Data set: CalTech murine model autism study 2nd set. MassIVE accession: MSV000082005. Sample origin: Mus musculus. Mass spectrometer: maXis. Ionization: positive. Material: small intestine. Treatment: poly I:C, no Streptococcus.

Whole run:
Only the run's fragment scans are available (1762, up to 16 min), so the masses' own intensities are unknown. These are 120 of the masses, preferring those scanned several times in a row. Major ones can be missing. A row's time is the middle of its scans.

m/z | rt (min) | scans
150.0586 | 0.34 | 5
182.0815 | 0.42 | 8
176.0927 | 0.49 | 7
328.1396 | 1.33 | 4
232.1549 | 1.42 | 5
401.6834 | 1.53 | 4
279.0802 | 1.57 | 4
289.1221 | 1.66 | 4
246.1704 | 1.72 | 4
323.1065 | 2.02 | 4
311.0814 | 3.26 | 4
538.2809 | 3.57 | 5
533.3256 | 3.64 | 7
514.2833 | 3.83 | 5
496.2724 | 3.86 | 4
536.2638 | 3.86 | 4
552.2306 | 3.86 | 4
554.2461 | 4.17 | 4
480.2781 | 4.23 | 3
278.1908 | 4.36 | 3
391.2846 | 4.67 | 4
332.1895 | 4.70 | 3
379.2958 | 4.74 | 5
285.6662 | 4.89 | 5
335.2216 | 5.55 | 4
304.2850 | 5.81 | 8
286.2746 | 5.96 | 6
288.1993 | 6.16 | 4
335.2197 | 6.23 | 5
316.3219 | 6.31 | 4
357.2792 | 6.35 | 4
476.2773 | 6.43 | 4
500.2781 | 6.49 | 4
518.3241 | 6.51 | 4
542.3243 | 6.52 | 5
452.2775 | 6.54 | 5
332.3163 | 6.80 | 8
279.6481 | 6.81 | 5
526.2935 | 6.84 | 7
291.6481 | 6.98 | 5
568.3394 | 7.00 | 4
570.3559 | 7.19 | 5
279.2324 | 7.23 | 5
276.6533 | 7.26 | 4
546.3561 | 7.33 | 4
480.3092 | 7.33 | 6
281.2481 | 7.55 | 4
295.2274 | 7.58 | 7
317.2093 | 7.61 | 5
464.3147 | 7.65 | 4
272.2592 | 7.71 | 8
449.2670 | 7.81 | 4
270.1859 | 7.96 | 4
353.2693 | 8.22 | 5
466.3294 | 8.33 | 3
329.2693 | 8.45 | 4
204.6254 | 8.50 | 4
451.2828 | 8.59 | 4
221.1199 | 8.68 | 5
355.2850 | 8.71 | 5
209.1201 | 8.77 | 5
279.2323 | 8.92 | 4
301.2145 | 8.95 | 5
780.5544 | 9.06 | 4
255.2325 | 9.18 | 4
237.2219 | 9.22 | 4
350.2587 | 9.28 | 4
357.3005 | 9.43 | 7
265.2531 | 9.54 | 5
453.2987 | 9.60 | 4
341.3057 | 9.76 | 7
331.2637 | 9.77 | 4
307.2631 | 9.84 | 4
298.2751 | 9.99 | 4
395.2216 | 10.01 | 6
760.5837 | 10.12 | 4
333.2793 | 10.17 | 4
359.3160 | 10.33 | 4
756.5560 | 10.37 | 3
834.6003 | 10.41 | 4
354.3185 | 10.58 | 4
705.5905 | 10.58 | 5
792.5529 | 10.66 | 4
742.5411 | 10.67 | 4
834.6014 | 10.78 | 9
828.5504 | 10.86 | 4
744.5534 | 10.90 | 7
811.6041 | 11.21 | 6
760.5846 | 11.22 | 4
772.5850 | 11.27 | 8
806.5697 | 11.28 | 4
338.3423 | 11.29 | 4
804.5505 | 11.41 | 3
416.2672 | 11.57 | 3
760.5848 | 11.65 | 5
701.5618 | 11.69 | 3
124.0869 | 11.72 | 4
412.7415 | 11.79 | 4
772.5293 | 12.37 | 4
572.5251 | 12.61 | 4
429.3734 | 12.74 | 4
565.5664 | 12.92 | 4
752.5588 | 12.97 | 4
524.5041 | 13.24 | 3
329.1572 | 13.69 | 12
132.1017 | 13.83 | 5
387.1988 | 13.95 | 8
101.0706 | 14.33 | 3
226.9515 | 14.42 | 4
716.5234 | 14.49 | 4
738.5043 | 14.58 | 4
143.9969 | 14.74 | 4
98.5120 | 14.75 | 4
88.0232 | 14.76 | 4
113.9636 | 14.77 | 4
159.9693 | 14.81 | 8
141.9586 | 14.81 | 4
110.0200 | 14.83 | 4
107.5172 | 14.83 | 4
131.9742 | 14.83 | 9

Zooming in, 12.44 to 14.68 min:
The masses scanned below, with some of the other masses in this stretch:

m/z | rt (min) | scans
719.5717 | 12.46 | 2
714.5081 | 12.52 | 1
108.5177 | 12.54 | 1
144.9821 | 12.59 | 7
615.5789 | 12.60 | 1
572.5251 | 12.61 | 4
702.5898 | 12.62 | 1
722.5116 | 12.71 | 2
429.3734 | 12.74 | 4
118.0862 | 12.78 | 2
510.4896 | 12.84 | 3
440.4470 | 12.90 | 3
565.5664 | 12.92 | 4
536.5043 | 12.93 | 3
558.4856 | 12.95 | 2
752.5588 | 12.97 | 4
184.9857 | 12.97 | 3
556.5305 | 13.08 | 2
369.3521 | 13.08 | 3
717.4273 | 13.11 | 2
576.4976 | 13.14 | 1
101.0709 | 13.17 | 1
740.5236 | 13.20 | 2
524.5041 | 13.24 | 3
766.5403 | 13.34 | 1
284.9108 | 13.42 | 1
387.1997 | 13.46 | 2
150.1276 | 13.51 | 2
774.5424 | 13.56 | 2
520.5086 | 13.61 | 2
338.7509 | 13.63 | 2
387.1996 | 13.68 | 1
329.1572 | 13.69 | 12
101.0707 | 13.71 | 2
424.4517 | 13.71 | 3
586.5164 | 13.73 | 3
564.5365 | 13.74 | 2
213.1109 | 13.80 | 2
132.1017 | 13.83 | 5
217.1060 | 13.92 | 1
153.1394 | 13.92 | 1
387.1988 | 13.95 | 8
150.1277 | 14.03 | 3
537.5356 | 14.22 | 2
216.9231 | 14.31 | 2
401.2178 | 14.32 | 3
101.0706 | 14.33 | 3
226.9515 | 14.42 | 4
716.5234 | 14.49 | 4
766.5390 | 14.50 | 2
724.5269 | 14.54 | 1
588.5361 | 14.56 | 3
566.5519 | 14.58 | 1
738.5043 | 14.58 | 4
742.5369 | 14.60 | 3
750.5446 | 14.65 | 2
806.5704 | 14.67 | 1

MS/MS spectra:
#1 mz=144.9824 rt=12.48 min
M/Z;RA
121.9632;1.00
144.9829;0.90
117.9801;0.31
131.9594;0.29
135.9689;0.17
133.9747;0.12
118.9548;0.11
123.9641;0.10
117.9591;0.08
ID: Likely inorganic or metal-containing ion.

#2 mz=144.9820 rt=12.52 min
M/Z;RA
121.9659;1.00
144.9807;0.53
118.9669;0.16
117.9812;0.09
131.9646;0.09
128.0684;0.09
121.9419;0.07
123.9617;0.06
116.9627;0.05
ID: Likely inorganic or metal-containing ion.

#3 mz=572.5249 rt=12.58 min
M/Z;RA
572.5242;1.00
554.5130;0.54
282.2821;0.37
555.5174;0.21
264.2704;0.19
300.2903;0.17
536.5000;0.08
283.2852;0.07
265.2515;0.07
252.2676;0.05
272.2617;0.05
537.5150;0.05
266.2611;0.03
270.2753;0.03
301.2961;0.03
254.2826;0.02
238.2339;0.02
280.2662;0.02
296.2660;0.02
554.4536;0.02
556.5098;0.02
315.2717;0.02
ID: Composition C34H70NO5+; not identified further. This scan alone may not settle the call.

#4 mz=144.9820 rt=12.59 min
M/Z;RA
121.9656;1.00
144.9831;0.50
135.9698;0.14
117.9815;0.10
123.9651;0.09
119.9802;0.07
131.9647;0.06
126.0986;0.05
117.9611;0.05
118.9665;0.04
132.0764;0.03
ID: Likely inorganic or metal-containing ion.

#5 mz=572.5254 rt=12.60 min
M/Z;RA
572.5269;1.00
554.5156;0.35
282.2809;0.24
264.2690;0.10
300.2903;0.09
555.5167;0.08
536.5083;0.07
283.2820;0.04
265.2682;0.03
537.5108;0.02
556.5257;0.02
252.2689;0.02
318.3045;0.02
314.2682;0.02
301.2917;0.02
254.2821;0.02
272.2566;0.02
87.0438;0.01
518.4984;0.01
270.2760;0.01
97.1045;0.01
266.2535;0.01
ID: Ion C34H70NO5+, likely [M+H]+ of C34H69NO5; structure open. Likely class: Sphingolipids. This scan alone may not settle the call.
Fragment ions: 572.5269 = C34H70NO5+ precursor | 554.5156 = C34H68NO4+ (H2O lost) | 314.2682 = C18H36NO3+ | 300.2903 = C18H38NO2+ | 264.2690 = C18H34N+ | 252.2689 = C17H34N+ | 87.0438 = C4H7O2+

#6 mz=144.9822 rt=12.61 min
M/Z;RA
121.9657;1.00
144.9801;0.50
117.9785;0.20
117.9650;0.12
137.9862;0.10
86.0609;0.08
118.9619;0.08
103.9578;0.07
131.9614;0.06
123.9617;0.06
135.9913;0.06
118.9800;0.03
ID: Likely inorganic or metal-containing ion.

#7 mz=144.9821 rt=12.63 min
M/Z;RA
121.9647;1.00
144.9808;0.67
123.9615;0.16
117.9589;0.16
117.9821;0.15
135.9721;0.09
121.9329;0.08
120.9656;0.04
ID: Best ion formula, uncertain: C2H7ClO3P+. This scan alone may not settle the call. Much of the strong signal is not assigned to this ion.

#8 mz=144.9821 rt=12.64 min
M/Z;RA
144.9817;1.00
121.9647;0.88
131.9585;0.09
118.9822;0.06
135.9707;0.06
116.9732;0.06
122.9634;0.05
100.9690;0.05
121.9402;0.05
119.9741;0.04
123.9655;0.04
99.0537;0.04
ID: Likely inorganic or metal-containing ion.

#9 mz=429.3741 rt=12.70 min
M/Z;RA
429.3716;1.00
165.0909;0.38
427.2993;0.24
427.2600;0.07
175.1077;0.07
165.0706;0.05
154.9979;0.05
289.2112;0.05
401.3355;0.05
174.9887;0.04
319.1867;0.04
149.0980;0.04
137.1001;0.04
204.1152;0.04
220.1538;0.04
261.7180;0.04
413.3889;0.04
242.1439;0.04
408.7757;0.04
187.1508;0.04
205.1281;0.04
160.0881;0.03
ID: Composition C29H49O2+; not identified further. This scan alone may not settle the call.

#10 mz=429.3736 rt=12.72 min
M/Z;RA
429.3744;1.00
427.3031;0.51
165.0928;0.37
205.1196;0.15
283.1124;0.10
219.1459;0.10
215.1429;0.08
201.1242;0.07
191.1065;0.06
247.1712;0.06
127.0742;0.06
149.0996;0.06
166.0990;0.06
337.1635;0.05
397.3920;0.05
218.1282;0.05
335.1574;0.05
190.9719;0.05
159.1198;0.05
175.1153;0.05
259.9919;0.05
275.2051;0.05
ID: Composition C29H49O2+; not identified further. This scan alone may not settle the call.

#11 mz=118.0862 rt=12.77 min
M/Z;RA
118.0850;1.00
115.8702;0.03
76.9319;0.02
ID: Best ion formula, uncertain: C5H12NO2+. This scan alone may not settle the call.

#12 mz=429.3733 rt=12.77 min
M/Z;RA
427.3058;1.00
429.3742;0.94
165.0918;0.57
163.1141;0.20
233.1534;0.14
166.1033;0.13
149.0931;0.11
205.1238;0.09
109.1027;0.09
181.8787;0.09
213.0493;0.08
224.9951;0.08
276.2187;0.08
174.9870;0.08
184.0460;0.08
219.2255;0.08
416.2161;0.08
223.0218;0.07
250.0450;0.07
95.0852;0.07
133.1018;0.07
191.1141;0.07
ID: Best ion formula, uncertain: C29H49O2+.

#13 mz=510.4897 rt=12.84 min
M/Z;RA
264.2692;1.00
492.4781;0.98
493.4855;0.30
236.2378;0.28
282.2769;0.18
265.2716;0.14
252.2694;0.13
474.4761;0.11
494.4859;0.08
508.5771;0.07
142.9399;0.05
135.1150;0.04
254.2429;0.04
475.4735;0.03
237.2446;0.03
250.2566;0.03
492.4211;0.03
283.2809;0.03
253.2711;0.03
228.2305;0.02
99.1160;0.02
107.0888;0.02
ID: Tentatively the lipid Cer 32:1;O2 (C32H63NO3, [M+H]+).
Fragment ions: 492.4781 = C32H62NO2+ (H2O lost) | 264.2692 = C18H34N+ | 252.2694 = C17H34N+ | 236.2378 = C16H30N+

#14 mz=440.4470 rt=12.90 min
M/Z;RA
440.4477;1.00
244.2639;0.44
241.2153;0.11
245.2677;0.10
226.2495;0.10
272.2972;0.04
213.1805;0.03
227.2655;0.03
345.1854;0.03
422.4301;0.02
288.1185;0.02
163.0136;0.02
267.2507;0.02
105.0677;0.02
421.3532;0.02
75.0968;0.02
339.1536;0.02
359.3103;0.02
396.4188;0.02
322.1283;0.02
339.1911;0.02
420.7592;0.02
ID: Best ion formula, uncertain: C28H58NO2+. This scan alone may not settle the call.
Fragment ions: 440.4477 = C28H58NO2+ precursor | 396.4188 = C26H54NO+ (C2H4O lost) | 244.2639 = C15H34NO+ | 241.2153 = C15H29O2+

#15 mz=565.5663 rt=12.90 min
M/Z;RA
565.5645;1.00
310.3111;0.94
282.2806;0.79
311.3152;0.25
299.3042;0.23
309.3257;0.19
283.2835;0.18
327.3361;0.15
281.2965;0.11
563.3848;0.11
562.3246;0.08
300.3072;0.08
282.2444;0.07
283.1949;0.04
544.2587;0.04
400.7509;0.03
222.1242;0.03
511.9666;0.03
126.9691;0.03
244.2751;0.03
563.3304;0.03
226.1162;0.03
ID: Composition C36H73N2O2+; not identified further. This scan alone may not settle the call.

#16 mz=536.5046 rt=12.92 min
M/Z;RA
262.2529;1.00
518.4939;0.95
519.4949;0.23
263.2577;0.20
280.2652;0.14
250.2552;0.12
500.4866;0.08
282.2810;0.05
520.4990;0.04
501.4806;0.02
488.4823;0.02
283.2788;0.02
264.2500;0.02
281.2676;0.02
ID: Best ion formula, uncertain: C34H66NO3+. Another ion of the same compound would help confirm this.
Fragment ions: 518.4939 = C34H64NO2+ (H2O lost) | 262.2529 = C18H32N+

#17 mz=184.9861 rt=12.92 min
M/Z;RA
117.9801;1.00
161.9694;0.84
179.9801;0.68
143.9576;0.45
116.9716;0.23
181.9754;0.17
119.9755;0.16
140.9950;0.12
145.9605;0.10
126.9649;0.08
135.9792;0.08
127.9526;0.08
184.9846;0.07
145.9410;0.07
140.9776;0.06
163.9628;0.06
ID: Likely inorganic or metal-containing ion.

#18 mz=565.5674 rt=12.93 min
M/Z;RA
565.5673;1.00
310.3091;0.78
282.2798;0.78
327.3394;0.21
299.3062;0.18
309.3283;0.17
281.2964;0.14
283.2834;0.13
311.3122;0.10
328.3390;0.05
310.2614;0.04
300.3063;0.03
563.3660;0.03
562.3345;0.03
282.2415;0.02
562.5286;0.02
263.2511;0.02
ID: Composition C36H73N2O2+; not identified further. This scan alone may not settle the call.

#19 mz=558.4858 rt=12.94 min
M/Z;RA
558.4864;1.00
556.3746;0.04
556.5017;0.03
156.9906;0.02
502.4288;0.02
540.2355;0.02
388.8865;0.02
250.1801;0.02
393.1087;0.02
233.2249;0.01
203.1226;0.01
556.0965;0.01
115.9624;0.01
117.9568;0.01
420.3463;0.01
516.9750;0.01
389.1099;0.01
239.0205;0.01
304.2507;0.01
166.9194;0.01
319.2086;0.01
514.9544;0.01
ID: Composition C34H65NNaO3+; not identified further. Another ion of the same compound would help confirm this.

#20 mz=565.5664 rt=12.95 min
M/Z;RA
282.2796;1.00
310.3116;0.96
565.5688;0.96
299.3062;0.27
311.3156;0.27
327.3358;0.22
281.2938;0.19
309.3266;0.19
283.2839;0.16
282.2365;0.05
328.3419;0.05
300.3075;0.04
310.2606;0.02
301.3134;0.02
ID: Tentatively N-[2-(hexadecanoylamino)ethyl]octadecanamide, CCCCCCCCCCCCCCCCCC(=O)NCCNC(=O)CCCCCCCCCCCCCCC or a related isomer (C36H72N2O2, [M+H]+). Likely class: Fatty Acyls.
Possible structures for C36H72N2O2 [M+H]+ (probability): N-[2-(hexadecanoylamino)ethyl]octadecanamide, CCCCCCCCCCCCCCCCCC(=O)NCCNC(=O)CCCCCCCCCCCCCCC 47% | not listed 53%
Fragment ions: 565.5688 = C36H73N2O2+ precursor | 310.3116 = C20H40NO+ | 309.3266 = C20H41N2+ | 299.3062 = C18H39N2O+ | 282.2796 = C18H36NO+

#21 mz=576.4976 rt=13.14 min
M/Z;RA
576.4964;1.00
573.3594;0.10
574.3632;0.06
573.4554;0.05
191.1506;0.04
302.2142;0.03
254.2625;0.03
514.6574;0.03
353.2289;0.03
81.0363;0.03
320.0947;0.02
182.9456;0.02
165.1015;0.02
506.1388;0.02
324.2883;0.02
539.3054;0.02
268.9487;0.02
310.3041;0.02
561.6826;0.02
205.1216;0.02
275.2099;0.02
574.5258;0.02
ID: Composition C34H67NNaO4+; not identified further. Another ion of the same compound would help confirm this.

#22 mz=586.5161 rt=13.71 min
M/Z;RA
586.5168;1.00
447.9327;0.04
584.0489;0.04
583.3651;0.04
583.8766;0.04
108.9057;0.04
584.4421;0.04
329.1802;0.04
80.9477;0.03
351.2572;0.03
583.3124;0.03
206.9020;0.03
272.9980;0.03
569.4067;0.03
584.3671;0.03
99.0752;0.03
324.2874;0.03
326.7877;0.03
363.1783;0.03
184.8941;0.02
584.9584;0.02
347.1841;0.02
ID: Best ion formula, uncertain: C36H69NNaO3+. Another ion of the same compound would help confirm this.

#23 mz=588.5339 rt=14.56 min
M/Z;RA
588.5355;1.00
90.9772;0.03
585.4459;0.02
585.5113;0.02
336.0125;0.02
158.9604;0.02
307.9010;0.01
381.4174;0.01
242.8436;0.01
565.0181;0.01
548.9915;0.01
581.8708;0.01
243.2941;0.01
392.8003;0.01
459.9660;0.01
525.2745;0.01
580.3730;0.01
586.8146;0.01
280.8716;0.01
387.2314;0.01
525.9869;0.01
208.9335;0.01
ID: Composition C36H71NNaO3+; not identified further. Another ion of the same compound would help confirm this.

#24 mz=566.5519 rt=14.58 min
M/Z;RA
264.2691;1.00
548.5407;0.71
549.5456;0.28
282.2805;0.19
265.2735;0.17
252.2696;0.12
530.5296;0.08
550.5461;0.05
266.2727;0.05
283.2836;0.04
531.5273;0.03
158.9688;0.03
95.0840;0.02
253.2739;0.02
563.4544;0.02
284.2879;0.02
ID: Lipid: Cer 18:1;O2/18:0 (C36H71NO3, [M+H]+). Double-bond positions are not determined.
Fragment ions: 548.5407 = C36H70NO2+ (H2O lost) | 530.5296 = C36H68NO+ (2 H2O lost) | 264.2691 = C18H34N+ | 252.2696 = C17H34N+

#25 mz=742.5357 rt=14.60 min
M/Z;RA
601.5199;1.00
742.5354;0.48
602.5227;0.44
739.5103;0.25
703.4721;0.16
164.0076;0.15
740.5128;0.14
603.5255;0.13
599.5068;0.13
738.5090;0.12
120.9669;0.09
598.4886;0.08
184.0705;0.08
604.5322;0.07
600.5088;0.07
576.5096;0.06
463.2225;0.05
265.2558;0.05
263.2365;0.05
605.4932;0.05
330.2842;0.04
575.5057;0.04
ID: Composition C41H77NO8P+; not identified further. This scan alone may not settle the call.

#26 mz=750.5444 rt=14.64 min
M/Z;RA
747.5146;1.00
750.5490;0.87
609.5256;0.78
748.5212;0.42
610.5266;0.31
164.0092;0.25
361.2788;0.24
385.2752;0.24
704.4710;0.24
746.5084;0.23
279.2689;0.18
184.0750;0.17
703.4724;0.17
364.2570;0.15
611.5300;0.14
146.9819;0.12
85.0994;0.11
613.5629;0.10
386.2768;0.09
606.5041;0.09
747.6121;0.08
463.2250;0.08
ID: Losses from the precursor: C2H8NO4P to 609.5256. Formula: undetermined. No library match.

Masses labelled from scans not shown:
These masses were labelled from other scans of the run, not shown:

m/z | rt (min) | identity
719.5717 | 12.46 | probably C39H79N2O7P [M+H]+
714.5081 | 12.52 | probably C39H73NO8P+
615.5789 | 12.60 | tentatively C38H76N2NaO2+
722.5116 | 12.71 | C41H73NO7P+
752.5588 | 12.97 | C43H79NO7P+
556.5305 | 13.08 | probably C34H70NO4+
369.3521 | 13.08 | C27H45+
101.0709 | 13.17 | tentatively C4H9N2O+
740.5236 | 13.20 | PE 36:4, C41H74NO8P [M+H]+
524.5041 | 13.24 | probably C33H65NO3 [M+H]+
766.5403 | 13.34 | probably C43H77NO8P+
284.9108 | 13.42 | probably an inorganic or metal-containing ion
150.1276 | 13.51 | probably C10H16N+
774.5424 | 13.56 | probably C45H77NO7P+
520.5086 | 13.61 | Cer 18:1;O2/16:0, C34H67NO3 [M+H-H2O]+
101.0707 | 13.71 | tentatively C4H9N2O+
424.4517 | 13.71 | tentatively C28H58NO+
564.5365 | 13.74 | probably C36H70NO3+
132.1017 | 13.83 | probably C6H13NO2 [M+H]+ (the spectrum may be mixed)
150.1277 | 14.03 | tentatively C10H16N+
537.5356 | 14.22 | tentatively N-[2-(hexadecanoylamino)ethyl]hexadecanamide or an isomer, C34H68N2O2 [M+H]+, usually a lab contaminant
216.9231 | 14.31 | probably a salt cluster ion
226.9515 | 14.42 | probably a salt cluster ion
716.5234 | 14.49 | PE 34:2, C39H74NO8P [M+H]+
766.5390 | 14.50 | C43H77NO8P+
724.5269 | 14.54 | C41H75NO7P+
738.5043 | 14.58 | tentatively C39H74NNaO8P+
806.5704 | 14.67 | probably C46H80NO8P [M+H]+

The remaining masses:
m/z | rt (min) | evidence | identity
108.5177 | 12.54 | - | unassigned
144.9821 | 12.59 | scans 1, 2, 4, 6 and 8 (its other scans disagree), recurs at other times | probably an inorganic or metal-containing ion (perhaps background, or a peak's tail)
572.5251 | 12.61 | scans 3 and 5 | probably C34H69NO5 [M+H]+
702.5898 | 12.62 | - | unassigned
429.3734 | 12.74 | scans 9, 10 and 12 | probably C29H49O2+
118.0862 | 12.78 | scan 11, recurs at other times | tentatively C5H12NO2+ (perhaps background, or a peak's tail)
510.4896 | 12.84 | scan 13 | tentatively Cer 32:1;O2, C32H63NO3 [M+H]+
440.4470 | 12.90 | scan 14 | tentatively C28H58NO2+
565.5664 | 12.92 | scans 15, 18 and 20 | tentatively N-[2-(hexadecanoylamino)ethyl]octadecanamide or an isomer, C36H72N2O2 [M+H]+, usually a lab contaminant
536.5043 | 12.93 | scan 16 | tentatively C34H66NO3+
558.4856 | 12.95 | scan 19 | probably C34H65NNaO3+
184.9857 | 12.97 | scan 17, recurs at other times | probably an inorganic or metal-containing ion (perhaps background, or a peak's tail)
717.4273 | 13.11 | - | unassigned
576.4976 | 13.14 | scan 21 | probably C34H67NNaO4+
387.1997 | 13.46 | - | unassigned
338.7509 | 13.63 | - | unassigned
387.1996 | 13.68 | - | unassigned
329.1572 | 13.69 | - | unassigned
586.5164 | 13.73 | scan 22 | tentatively C36H69NNaO3+
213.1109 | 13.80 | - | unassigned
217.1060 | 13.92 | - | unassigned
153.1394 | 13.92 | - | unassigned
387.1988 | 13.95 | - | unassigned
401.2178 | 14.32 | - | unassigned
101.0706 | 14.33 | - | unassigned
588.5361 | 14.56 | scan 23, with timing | probably [M+Na]+ of the molecule that gives 566.5519 (Cer 18:1;O2/18:0)
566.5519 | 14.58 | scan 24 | Cer 18:1;O2/18:0, C36H71NO3 [M+H]+
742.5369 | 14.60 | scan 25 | probably C41H77NO8P+
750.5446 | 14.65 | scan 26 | unassigned

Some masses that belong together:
- At 14.58 min, 2 masses probably come from one molecule, Cer 18:1;O2/18:0 (C36H71NO3): 566.5519 [M+H]+ and 588.5361 [M+Na]+.